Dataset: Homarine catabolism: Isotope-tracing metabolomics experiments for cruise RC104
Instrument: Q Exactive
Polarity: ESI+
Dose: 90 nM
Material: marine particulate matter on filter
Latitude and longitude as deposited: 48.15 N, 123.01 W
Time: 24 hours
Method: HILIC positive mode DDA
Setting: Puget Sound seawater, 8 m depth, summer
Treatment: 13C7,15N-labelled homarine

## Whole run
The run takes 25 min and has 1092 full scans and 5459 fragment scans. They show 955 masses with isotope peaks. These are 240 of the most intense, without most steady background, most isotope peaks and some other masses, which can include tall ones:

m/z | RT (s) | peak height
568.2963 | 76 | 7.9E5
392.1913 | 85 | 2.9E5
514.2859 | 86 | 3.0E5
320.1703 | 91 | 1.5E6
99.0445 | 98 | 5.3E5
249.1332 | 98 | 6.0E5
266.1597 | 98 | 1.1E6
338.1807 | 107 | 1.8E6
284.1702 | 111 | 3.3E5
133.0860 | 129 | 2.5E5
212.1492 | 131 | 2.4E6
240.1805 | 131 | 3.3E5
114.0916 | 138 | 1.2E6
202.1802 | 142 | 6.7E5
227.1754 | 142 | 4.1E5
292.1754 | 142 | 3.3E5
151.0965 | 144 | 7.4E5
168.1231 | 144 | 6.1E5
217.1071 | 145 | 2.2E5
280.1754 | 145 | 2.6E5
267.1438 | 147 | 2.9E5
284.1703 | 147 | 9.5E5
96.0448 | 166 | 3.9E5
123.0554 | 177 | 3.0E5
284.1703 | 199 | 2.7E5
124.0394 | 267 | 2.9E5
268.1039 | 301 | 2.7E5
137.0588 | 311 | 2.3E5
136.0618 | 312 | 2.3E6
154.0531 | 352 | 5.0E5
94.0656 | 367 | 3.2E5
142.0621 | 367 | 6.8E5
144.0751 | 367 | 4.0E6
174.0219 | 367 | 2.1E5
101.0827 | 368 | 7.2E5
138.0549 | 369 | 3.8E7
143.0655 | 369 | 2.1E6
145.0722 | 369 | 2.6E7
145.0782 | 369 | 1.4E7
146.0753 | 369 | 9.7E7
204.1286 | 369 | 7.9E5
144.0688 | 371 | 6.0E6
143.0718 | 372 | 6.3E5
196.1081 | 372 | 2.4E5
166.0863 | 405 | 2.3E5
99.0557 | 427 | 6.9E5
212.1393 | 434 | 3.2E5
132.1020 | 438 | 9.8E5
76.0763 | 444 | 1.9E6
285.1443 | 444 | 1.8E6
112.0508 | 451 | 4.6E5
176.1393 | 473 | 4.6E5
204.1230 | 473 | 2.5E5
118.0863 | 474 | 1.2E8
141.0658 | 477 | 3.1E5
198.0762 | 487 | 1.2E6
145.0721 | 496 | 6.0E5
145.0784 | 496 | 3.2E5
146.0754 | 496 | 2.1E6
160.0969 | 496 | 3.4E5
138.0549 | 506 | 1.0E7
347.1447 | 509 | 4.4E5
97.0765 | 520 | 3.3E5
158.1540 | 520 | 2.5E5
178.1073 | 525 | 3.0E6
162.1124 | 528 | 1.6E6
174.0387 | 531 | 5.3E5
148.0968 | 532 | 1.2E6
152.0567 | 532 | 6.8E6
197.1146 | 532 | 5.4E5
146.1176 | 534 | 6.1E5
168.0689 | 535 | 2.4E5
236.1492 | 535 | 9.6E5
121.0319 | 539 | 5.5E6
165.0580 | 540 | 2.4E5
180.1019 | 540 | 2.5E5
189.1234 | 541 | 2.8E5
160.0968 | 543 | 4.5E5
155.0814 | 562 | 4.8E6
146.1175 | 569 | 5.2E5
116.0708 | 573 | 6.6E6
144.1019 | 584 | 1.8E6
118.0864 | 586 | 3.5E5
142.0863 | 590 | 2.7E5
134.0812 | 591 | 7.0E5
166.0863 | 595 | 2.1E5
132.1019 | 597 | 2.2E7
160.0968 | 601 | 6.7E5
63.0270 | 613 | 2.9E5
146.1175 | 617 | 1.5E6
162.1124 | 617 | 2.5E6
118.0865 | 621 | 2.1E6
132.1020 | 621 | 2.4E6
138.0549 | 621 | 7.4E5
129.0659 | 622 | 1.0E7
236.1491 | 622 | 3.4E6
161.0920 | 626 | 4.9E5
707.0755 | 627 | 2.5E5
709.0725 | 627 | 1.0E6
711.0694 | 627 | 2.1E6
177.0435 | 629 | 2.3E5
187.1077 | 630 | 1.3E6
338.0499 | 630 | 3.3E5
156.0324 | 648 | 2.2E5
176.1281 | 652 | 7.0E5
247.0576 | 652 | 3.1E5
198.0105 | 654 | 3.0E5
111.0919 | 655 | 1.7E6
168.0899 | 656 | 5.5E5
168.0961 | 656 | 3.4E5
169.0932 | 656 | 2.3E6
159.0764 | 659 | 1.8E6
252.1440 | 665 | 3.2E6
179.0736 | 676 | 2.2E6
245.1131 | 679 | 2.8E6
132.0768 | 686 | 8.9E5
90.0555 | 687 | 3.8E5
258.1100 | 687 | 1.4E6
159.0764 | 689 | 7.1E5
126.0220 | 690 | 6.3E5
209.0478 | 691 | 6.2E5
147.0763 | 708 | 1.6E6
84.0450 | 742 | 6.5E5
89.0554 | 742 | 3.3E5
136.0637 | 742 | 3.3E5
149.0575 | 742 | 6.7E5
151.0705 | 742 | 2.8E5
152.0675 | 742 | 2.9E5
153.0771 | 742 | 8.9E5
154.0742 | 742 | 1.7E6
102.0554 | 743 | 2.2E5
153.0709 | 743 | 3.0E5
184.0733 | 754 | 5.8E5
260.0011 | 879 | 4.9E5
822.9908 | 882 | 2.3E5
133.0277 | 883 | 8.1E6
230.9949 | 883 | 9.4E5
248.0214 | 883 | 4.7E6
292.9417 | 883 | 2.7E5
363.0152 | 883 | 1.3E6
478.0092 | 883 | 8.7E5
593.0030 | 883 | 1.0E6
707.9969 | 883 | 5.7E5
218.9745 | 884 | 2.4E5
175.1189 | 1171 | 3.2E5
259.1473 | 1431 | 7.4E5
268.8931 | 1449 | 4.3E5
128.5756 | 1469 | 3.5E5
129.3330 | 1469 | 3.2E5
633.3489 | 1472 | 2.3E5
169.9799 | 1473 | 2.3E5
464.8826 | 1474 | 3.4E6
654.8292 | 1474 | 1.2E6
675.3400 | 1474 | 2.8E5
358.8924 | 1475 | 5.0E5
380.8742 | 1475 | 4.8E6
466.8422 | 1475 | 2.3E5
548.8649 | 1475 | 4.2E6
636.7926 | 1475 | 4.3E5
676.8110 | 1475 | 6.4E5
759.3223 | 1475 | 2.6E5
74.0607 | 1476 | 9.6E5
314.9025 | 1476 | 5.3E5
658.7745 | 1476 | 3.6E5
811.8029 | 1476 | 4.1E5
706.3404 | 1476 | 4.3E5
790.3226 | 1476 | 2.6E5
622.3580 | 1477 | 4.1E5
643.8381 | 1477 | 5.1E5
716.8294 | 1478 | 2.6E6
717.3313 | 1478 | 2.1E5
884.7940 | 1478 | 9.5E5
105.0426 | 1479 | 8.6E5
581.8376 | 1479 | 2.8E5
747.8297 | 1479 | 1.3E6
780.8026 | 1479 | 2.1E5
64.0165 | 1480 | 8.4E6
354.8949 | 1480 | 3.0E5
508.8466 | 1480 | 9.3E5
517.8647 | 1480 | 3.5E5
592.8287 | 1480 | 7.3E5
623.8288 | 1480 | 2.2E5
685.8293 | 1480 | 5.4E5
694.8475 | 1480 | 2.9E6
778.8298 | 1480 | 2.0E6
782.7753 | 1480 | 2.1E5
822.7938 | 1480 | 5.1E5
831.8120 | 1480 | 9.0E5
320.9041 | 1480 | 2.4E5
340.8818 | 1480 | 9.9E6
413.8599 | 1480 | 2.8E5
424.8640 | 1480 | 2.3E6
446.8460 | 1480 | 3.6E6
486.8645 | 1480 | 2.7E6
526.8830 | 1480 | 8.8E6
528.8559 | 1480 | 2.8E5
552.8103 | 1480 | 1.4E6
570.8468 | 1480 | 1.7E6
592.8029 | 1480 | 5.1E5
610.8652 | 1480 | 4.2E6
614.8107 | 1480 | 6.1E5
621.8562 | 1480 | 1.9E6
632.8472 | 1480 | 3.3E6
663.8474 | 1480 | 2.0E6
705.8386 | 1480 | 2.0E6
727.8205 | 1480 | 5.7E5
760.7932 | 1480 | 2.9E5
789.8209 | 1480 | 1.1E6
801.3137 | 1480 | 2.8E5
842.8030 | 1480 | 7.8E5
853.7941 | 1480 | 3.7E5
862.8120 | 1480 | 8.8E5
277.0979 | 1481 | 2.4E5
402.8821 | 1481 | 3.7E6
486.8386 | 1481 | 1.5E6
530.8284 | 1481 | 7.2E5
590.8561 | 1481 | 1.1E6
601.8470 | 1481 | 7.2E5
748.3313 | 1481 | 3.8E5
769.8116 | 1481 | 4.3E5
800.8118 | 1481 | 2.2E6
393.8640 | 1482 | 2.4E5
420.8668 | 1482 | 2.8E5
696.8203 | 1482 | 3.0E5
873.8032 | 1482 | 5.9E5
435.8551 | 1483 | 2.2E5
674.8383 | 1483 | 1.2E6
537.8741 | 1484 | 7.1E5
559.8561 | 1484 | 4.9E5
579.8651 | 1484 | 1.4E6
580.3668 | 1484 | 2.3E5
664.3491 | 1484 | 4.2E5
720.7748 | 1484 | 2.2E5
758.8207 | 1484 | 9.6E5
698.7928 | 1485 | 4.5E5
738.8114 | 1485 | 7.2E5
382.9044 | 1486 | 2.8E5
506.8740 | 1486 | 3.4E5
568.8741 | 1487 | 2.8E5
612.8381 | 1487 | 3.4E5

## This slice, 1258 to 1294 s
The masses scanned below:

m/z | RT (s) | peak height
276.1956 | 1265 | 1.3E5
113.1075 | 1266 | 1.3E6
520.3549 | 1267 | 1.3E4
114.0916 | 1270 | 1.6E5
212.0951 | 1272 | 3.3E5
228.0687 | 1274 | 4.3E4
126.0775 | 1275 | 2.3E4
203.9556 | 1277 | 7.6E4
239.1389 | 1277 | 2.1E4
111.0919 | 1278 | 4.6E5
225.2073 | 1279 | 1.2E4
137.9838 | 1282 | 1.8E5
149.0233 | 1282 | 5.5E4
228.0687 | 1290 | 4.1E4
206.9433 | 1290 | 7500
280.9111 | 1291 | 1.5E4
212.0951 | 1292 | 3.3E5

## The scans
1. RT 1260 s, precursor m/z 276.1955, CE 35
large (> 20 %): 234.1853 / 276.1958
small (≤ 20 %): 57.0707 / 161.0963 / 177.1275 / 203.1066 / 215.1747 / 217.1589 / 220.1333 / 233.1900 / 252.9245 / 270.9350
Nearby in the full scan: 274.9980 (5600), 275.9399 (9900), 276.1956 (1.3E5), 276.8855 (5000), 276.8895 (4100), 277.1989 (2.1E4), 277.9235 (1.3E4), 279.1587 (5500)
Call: The ion is C17H26NO2+. Confidence 0.93.
Possible structures for C17H25NO2 [M+H]+ (probability):
  CC(C)(C)c1cc(C2CC(=O)N2)cc(C(C)(C)C)c1O (in silico): 10%
  3-(3,5-ditert-butyl-2-hydroxyphenyl)prop-2-enamide, CC(C)(C)c1cc(C=CC(N)=O)c(O)c(C(C)(C)C)c1: 3%
  something else: 87%
Peak formulas, by exact mass:
  57.0707 C4H9+
  161.0963 C11H13O+
  177.1275 C12H17O+ loss of C5H9NO
  203.1066 C13H15O2+ loss of C4H11N
  217.1589 C15H21O+ loss of C2H5NO
  220.1333 C13H18NO2+ loss of C4H8
  233.1900 C16H25O+ loss of HNCO
  234.1853 C15H24NO+ loss of C2H2O
  276.1958 precursor

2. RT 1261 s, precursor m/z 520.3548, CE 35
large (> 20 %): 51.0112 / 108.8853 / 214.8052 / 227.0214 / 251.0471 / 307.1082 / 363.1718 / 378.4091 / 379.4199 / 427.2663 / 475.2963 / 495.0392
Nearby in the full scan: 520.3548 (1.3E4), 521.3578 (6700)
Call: Ion formula probably C30H51NO4P+. A better scan would help confirm this.

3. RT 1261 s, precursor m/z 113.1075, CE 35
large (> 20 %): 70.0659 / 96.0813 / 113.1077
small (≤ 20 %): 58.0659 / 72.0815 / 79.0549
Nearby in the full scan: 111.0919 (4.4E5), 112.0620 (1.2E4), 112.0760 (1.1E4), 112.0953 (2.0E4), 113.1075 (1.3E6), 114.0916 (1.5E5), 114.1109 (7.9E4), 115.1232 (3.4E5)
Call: Ion C6H13N2+, likely [M+H]+ of C6H12N2; structure open. Confidence 0.96.
Peak formulas, by exact mass:
  58.0659 C3H8N+ loss of C3H5N
  70.0659 C4H8N+ loss of C2H5N
  72.0815 C4H10N+ loss of C2H3N
  96.0813 C6H10N+ loss of NH3
  113.1077 precursor

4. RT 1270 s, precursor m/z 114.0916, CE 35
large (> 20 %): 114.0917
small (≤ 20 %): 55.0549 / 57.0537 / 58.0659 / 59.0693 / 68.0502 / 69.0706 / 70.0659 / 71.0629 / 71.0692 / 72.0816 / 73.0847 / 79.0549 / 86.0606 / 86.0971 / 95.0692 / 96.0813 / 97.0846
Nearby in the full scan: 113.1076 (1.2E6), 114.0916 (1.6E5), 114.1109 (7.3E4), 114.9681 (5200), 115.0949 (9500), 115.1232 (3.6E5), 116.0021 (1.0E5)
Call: Ion C6H12NO+, likely [M+H]+ of C6H11NO; structure open. Confidence 0.80.
Possible structures (probability):
  Caprolactam, OC1=NCCCCC1 as [M+H]+: 11%
  3-iminohexan-2-one, CCCC(=N)C(C)=O as [M+H]+: 11%
  Aminocaproic acid, NCCCCCC(=O)O as [M+H-H2O]+: 9%
  Leucine, CC(C)CC(N)C(=O)O as [M+H-H2O]+: 3%
  something else: 66%
Peak formulas, by exact mass:
  55.0549 C4H7+ loss of C2H5NO
  58.0659 C3H8N+ loss of C3H4O
  68.0502 C4H6N+ loss of C2H6O
  69.0706 C5H9+ loss of CH3NO
  70.0659 C4H8N+ loss of C2H4O
  72.0816 C4H10N+ loss of C2H2O
  79.0549 C6H7+ loss of H2O + NH3
  86.0606 C4H8NO+ loss of C2H4
  86.0971 C5H12N+ loss of CO
  96.0813 C6H10N+ loss of H2O
  114.0917 precursor

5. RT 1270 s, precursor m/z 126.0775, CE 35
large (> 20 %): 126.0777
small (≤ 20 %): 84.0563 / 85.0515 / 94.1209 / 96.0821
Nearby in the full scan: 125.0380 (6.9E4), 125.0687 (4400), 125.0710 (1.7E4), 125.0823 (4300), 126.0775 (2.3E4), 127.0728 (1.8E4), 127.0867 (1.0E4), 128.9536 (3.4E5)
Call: The ion is C4H8N5+. Confidence 1.00. Likely class: Triazines.
Peak formulas, by exact mass:
  84.0563 C3H6N3+ loss of CH2N2
  126.0777 precursor

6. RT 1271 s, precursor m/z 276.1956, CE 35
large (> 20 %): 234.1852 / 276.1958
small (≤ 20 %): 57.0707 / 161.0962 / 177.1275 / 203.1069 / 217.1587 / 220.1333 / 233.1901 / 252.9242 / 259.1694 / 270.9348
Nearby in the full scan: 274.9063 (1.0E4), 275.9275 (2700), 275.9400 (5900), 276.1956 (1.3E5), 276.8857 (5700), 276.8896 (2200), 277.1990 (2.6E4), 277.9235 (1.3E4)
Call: The ion is C17H26NO2+. Confidence 0.93.
Peak formulas, by exact mass:
  57.0707 C4H9+
  161.0962 C11H13O+
  177.1275 C12H17O+ loss of C5H9NO
  203.1069 C13H15O2+ loss of C4H11N
  217.1587 C15H21O+ loss of C2H5NO
  220.1333 C13H18NO2+ loss of C4H8
  233.1901 C16H25O+ loss of HNCO
  234.1852 C15H24NO+ loss of C2H2O
  259.1694 C17H23O2+ loss of NH3
  276.1958 precursor

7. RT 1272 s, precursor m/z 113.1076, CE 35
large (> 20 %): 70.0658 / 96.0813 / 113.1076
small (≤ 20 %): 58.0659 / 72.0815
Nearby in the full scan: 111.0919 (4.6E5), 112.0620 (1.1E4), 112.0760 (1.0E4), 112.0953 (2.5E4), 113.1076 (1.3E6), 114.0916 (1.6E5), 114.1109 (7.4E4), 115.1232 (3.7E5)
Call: Ion C6H13N2+, likely [M+H]+ of C6H12N2; structure open. Confidence 0.96.
Peak formulas, by exact mass:
  58.0659 C3H8N+ loss of C3H5N
  70.0658 C4H8N+ loss of C2H5N
  72.0815 C4H10N+ loss of C2H3N
  96.0813 C6H10N+ loss of NH3
  113.1076 precursor

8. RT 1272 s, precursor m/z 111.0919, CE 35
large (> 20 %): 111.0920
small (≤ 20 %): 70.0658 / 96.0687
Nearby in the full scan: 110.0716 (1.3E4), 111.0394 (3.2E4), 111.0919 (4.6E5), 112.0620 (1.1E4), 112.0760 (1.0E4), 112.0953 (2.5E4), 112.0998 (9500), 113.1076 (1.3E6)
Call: The ion is C6H11N2+. Confidence 0.99.
Peak formulas, by exact mass:
  70.0658 C4H8N+ loss of C2H3N
  111.0920 precursor

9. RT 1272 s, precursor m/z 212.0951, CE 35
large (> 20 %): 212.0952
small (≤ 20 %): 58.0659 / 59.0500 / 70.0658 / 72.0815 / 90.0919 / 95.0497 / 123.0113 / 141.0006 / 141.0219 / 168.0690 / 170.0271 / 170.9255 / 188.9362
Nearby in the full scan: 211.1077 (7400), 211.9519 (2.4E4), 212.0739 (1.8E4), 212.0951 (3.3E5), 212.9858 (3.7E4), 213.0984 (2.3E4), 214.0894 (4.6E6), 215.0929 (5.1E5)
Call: The ion is C7H18NO4S+. Confidence 1.00. Likely class: Organic sulfonic acids and derivatives.
Peak formulas, by exact mass:
  58.0659 C3H8N+
  59.0500 C3H7O+
  70.0658 C4H8N+
  72.0815 C4H10N+
  90.0919 C4H12NO+
  95.0497 C6H7O+
  123.0113 C3H7O3S+ loss of C4H11NO
  141.0219 C3H9O4S+ loss of C4H9N
  168.0690 C5H14NO3S+ loss of C2H4O
  212.0952 precursor

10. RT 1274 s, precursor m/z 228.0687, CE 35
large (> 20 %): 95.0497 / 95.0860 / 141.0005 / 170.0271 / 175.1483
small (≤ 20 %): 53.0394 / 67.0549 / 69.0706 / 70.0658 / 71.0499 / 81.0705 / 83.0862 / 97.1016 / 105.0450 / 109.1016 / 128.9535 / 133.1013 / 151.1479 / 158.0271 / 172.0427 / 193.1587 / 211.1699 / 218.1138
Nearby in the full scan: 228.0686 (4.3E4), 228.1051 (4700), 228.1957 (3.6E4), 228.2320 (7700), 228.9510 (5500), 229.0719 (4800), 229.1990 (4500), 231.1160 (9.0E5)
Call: Ion C10H14NO3S+, likely [M+H]+ of C10H13NO3S; structure open. Confidence 0.92. Likely class: Benzene and substituted derivatives.
Possible structures for C10H13NO3S [M+H]+ (probability):
  N-(3-oxobutyl)benzenesulfonamide, CC(=O)CCNS(=O)(=O)c1ccccc1: 16%
  something else: 84%
Peak formulas, by exact mass:
  53.0394 C4H5+
  67.0549 C5H7+
  69.0706 C5H9+
  70.0658 C4H8N+
  71.0499 C4H7O+
  81.0705 C6H9+
  83.0862 C6H11+
  95.0497 C6H7O+
  95.0860 C7H11+
  97.1016 C7H13+
  109.1016 C8H13+
  133.1013 C10H13+ loss of HNO3S
  141.0005 C6H5O2S+ loss of C4H9NO
  158.0271 C6H8NO2S+ loss of C4H6O
  170.0271 C7H8NO2S+ loss of C3H6O
  172.0427 C7H10NO2S+ loss of C3H4O

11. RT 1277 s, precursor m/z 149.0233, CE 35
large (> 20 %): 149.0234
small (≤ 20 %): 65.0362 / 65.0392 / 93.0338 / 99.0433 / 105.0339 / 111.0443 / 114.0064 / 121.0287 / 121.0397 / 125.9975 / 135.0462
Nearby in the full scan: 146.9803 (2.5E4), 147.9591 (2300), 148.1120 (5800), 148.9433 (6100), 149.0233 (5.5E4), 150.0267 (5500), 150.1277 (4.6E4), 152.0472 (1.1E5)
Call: The ion is C8H5O3+. Confidence 1.00.
Peak formulas, by exact mass:
  65.0392 C5H5+ loss of C3O3
  93.0338 C6H5O+ loss of C2O2
  105.0339 C7H5O+ loss of CO2
  121.0287 C7H5O2+ loss of CO
  149.0234 precursor

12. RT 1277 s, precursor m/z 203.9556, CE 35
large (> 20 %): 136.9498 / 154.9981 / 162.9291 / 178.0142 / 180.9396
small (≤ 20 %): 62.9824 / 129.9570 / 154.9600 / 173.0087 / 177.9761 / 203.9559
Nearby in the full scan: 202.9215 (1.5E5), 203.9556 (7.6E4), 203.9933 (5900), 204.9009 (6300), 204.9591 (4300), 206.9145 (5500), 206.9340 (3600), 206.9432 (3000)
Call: Reads as inorganic or metal-containing ion. Confidence 0.80.

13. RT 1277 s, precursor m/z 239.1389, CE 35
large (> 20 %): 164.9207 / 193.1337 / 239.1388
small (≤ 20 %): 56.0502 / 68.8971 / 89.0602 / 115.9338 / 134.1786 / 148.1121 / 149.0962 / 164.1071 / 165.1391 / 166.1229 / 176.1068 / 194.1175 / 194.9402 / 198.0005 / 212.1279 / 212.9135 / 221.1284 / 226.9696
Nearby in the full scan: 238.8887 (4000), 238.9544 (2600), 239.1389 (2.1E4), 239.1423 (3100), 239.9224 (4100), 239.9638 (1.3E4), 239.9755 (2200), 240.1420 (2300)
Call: The ion is C12H19N2O3+. Confidence 0.98. Likely class: Carboxylic acids and derivatives.
Possible structures for C12H18N2O3 [M+H]+ (probability):
  O=C(O)C1C2CNCC(C2)C2CCCC(=O)N21: 4%
  2-amino-6-(2-formyl-5-methylpyrrol-1-yl)hexanoic acid, Cc1ccc(C=O)n1CCCCC(N)C(=O)O (in silico): 4%
  O=C(O)C1CC2(CN1)CC1(CCCC1)NC2=O: 3%
  something else: 89%
Peak formulas, by exact mass:
  56.0502 C3H6N+
  148.1121 C10H14N+ loss of C2H5NO3
  149.0962 C10H13O+ loss of C2H6N2O2
  164.1071 C10H14NO+ loss of C2H5NO2
  165.1391 C10H17N2+ loss of C2H2O3
  166.1229 C10H16NO+ loss of C2H3NO2
  176.1068 C11H14NO+ loss of CH5NO2
  193.1337 C11H17N2O+ loss of CH2O2
  194.1175 C11H16NO2+ loss of CH3NO
  212.1279 C11H18NO3+ loss of HCN
  221.1284 C12H17N2O2+ loss of H2O
  239.1388 precursor

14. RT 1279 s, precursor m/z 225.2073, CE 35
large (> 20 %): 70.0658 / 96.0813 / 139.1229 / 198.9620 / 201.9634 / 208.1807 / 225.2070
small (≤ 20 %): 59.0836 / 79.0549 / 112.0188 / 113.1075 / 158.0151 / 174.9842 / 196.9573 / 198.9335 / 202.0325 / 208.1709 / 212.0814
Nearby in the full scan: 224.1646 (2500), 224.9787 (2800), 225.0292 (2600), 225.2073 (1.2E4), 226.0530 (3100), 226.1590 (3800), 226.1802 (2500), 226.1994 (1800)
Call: Ion formula probably C12H25N4+. The call may need more than this one scan. Confidence 0.83.
Possible structures for C12H24N4 [M+H]+ (probability):
  CC1CC2NC(C)NC3NC(C)CC(N1)C23: 10%
  5,12-dimethyl-1,4,8,11-tetrazacyclotetradeca-4,11-diene, CC1=NCCNCCC(C)=NCCNCC1: 8%
  CC1CC2NC(C)CC3NC(C)CC(N1)N32: 3%
  something else: 79%
Peak formulas, by exact mass:
  70.0658 C4H8N+
  79.0549 C6H7+
  96.0813 C6H10N+
  113.1075 C6H13N2+
  139.1229 C8H15N2+ loss of C4H10N2
  208.1807 C12H22N3+ loss of NH3
  225.2070 precursor

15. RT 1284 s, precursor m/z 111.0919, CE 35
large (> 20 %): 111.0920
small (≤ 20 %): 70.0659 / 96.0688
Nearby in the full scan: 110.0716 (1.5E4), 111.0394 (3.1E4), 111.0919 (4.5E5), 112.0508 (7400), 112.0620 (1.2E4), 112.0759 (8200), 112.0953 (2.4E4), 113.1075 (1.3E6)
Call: The ion is C6H11N2+. Confidence 0.99.
Peak formulas, by exact mass:
  70.0659 C4H8N+ loss of C2H3N
  111.0920 precursor

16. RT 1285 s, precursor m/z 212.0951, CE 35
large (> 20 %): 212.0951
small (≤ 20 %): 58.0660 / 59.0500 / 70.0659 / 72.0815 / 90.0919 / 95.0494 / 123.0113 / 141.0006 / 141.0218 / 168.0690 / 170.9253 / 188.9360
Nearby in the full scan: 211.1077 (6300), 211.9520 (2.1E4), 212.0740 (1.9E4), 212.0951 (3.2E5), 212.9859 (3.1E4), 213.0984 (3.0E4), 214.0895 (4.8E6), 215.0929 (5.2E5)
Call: The ion is C7H18NO4S+. Confidence 1.00. Likely class: Organic sulfonic acids and derivatives.
Peak formulas, by exact mass:
  58.0660 C3H8N+
  59.0500 C3H7O+
  70.0659 C4H8N+
  72.0815 C4H10N+
  90.0919 C4H12NO+
  95.0494 C6H7O+
  123.0113 C3H7O3S+ loss of C4H11NO
  141.0218 C3H9O4S+ loss of C4H9N
  168.0690 C5H14NO3S+ loss of C2H4O
  212.0951 precursor

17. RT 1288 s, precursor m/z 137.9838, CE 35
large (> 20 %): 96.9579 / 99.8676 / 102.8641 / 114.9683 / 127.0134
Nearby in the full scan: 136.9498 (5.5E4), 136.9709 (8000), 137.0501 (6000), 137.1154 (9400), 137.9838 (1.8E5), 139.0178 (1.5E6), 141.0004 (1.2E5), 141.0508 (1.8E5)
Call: Reads as inorganic or metal-containing ion. Confidence 0.65.

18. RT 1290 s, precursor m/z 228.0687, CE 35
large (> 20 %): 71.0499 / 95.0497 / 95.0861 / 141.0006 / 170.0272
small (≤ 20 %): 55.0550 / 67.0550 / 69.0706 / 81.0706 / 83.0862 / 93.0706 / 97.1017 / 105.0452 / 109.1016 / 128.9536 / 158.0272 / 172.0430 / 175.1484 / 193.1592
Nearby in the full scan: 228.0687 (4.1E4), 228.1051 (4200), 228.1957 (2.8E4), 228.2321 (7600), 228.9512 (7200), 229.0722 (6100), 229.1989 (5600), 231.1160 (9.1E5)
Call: Ion C10H14NO3S+, likely [M+H]+ of C10H13NO3S; structure open. Confidence 0.92. Likely class: Benzene and substituted derivatives.
Possible structures for C10H13NO3S [M+H]+ (probability):
  N-(3-oxobutyl)benzenesulfonamide, CC(=O)CCNS(=O)(=O)c1ccccc1: 16%
  something else: 84%
Peak formulas, by exact mass:
  55.0550 C4H7+
  67.0550 C5H7+
  69.0706 C5H9+
  71.0499 C4H7O+
  81.0706 C6H9+
  83.0862 C6H11+
  93.0706 C7H9+
  95.0497 C6H7O+
  95.0861 C7H11+
  97.1017 C7H13+
  109.1016 C8H13+
  141.0006 C6H5O2S+ loss of C4H9NO
  158.0272 C6H8NO2S+ loss of C4H6O
  170.0272 C7H8NO2S+ loss of C3H6O
  172.0430 C7H10NO2S+ loss of C3H4O

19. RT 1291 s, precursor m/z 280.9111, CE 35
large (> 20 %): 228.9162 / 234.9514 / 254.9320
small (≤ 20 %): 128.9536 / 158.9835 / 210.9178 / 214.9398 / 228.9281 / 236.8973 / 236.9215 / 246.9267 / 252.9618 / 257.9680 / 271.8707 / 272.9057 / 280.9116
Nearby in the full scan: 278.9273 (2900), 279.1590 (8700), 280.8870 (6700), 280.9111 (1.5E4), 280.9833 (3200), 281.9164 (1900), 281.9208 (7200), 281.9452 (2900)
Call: Reads as inorganic or metal-containing ion. Confidence 0.80.

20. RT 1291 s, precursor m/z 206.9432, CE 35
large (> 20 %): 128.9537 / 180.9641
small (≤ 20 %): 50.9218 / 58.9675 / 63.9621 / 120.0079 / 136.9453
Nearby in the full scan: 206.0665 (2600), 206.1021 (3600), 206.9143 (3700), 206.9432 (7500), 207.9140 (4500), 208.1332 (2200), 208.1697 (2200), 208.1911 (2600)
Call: Reads as inorganic or metal-containing ion. Confidence 0.65.

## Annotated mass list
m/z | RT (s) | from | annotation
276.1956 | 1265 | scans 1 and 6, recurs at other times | C17H26NO2+ (perhaps background, or a peak's tail)
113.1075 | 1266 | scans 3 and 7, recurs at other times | probably C6H12N2 [M+H]+ (perhaps background, or a peak's tail)
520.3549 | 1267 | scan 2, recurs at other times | tentatively C30H51NO4P+ (perhaps background, or a peak's tail)
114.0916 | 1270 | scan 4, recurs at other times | probably C6H11NO [M+H]+ (perhaps background, or a peak's tail)
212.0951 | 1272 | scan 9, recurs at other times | C7H18NO4S+ (perhaps background, or a peak's tail)
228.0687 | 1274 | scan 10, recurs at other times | probably C10H13NO3S [M+H]+ (perhaps background, or a peak's tail)
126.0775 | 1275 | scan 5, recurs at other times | C4H8N5+ (perhaps background, or a peak's tail)
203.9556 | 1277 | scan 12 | probably an inorganic or metal-containing ion
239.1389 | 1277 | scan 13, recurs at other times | C12H19N2O3+ (perhaps background, or a peak's tail)
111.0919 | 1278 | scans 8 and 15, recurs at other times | C6H11N2+ (perhaps background, or a peak's tail)
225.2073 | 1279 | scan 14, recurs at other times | tentatively C12H25N4+ (perhaps background, or a peak's tail)
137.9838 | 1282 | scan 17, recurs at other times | probably an inorganic or metal-containing ion (perhaps background, or a peak's tail)
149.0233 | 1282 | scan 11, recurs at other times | C8H5O3+ (perhaps background, or a peak's tail)
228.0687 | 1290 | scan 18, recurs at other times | probably C10H13NO3S [M+H]+ (perhaps background, or a peak's tail)
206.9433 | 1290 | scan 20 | probably an inorganic or metal-containing ion
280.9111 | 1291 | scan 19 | probably an inorganic or metal-containing ion
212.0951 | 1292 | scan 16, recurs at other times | C7H18NO4S+ (perhaps background, or a peak's tail)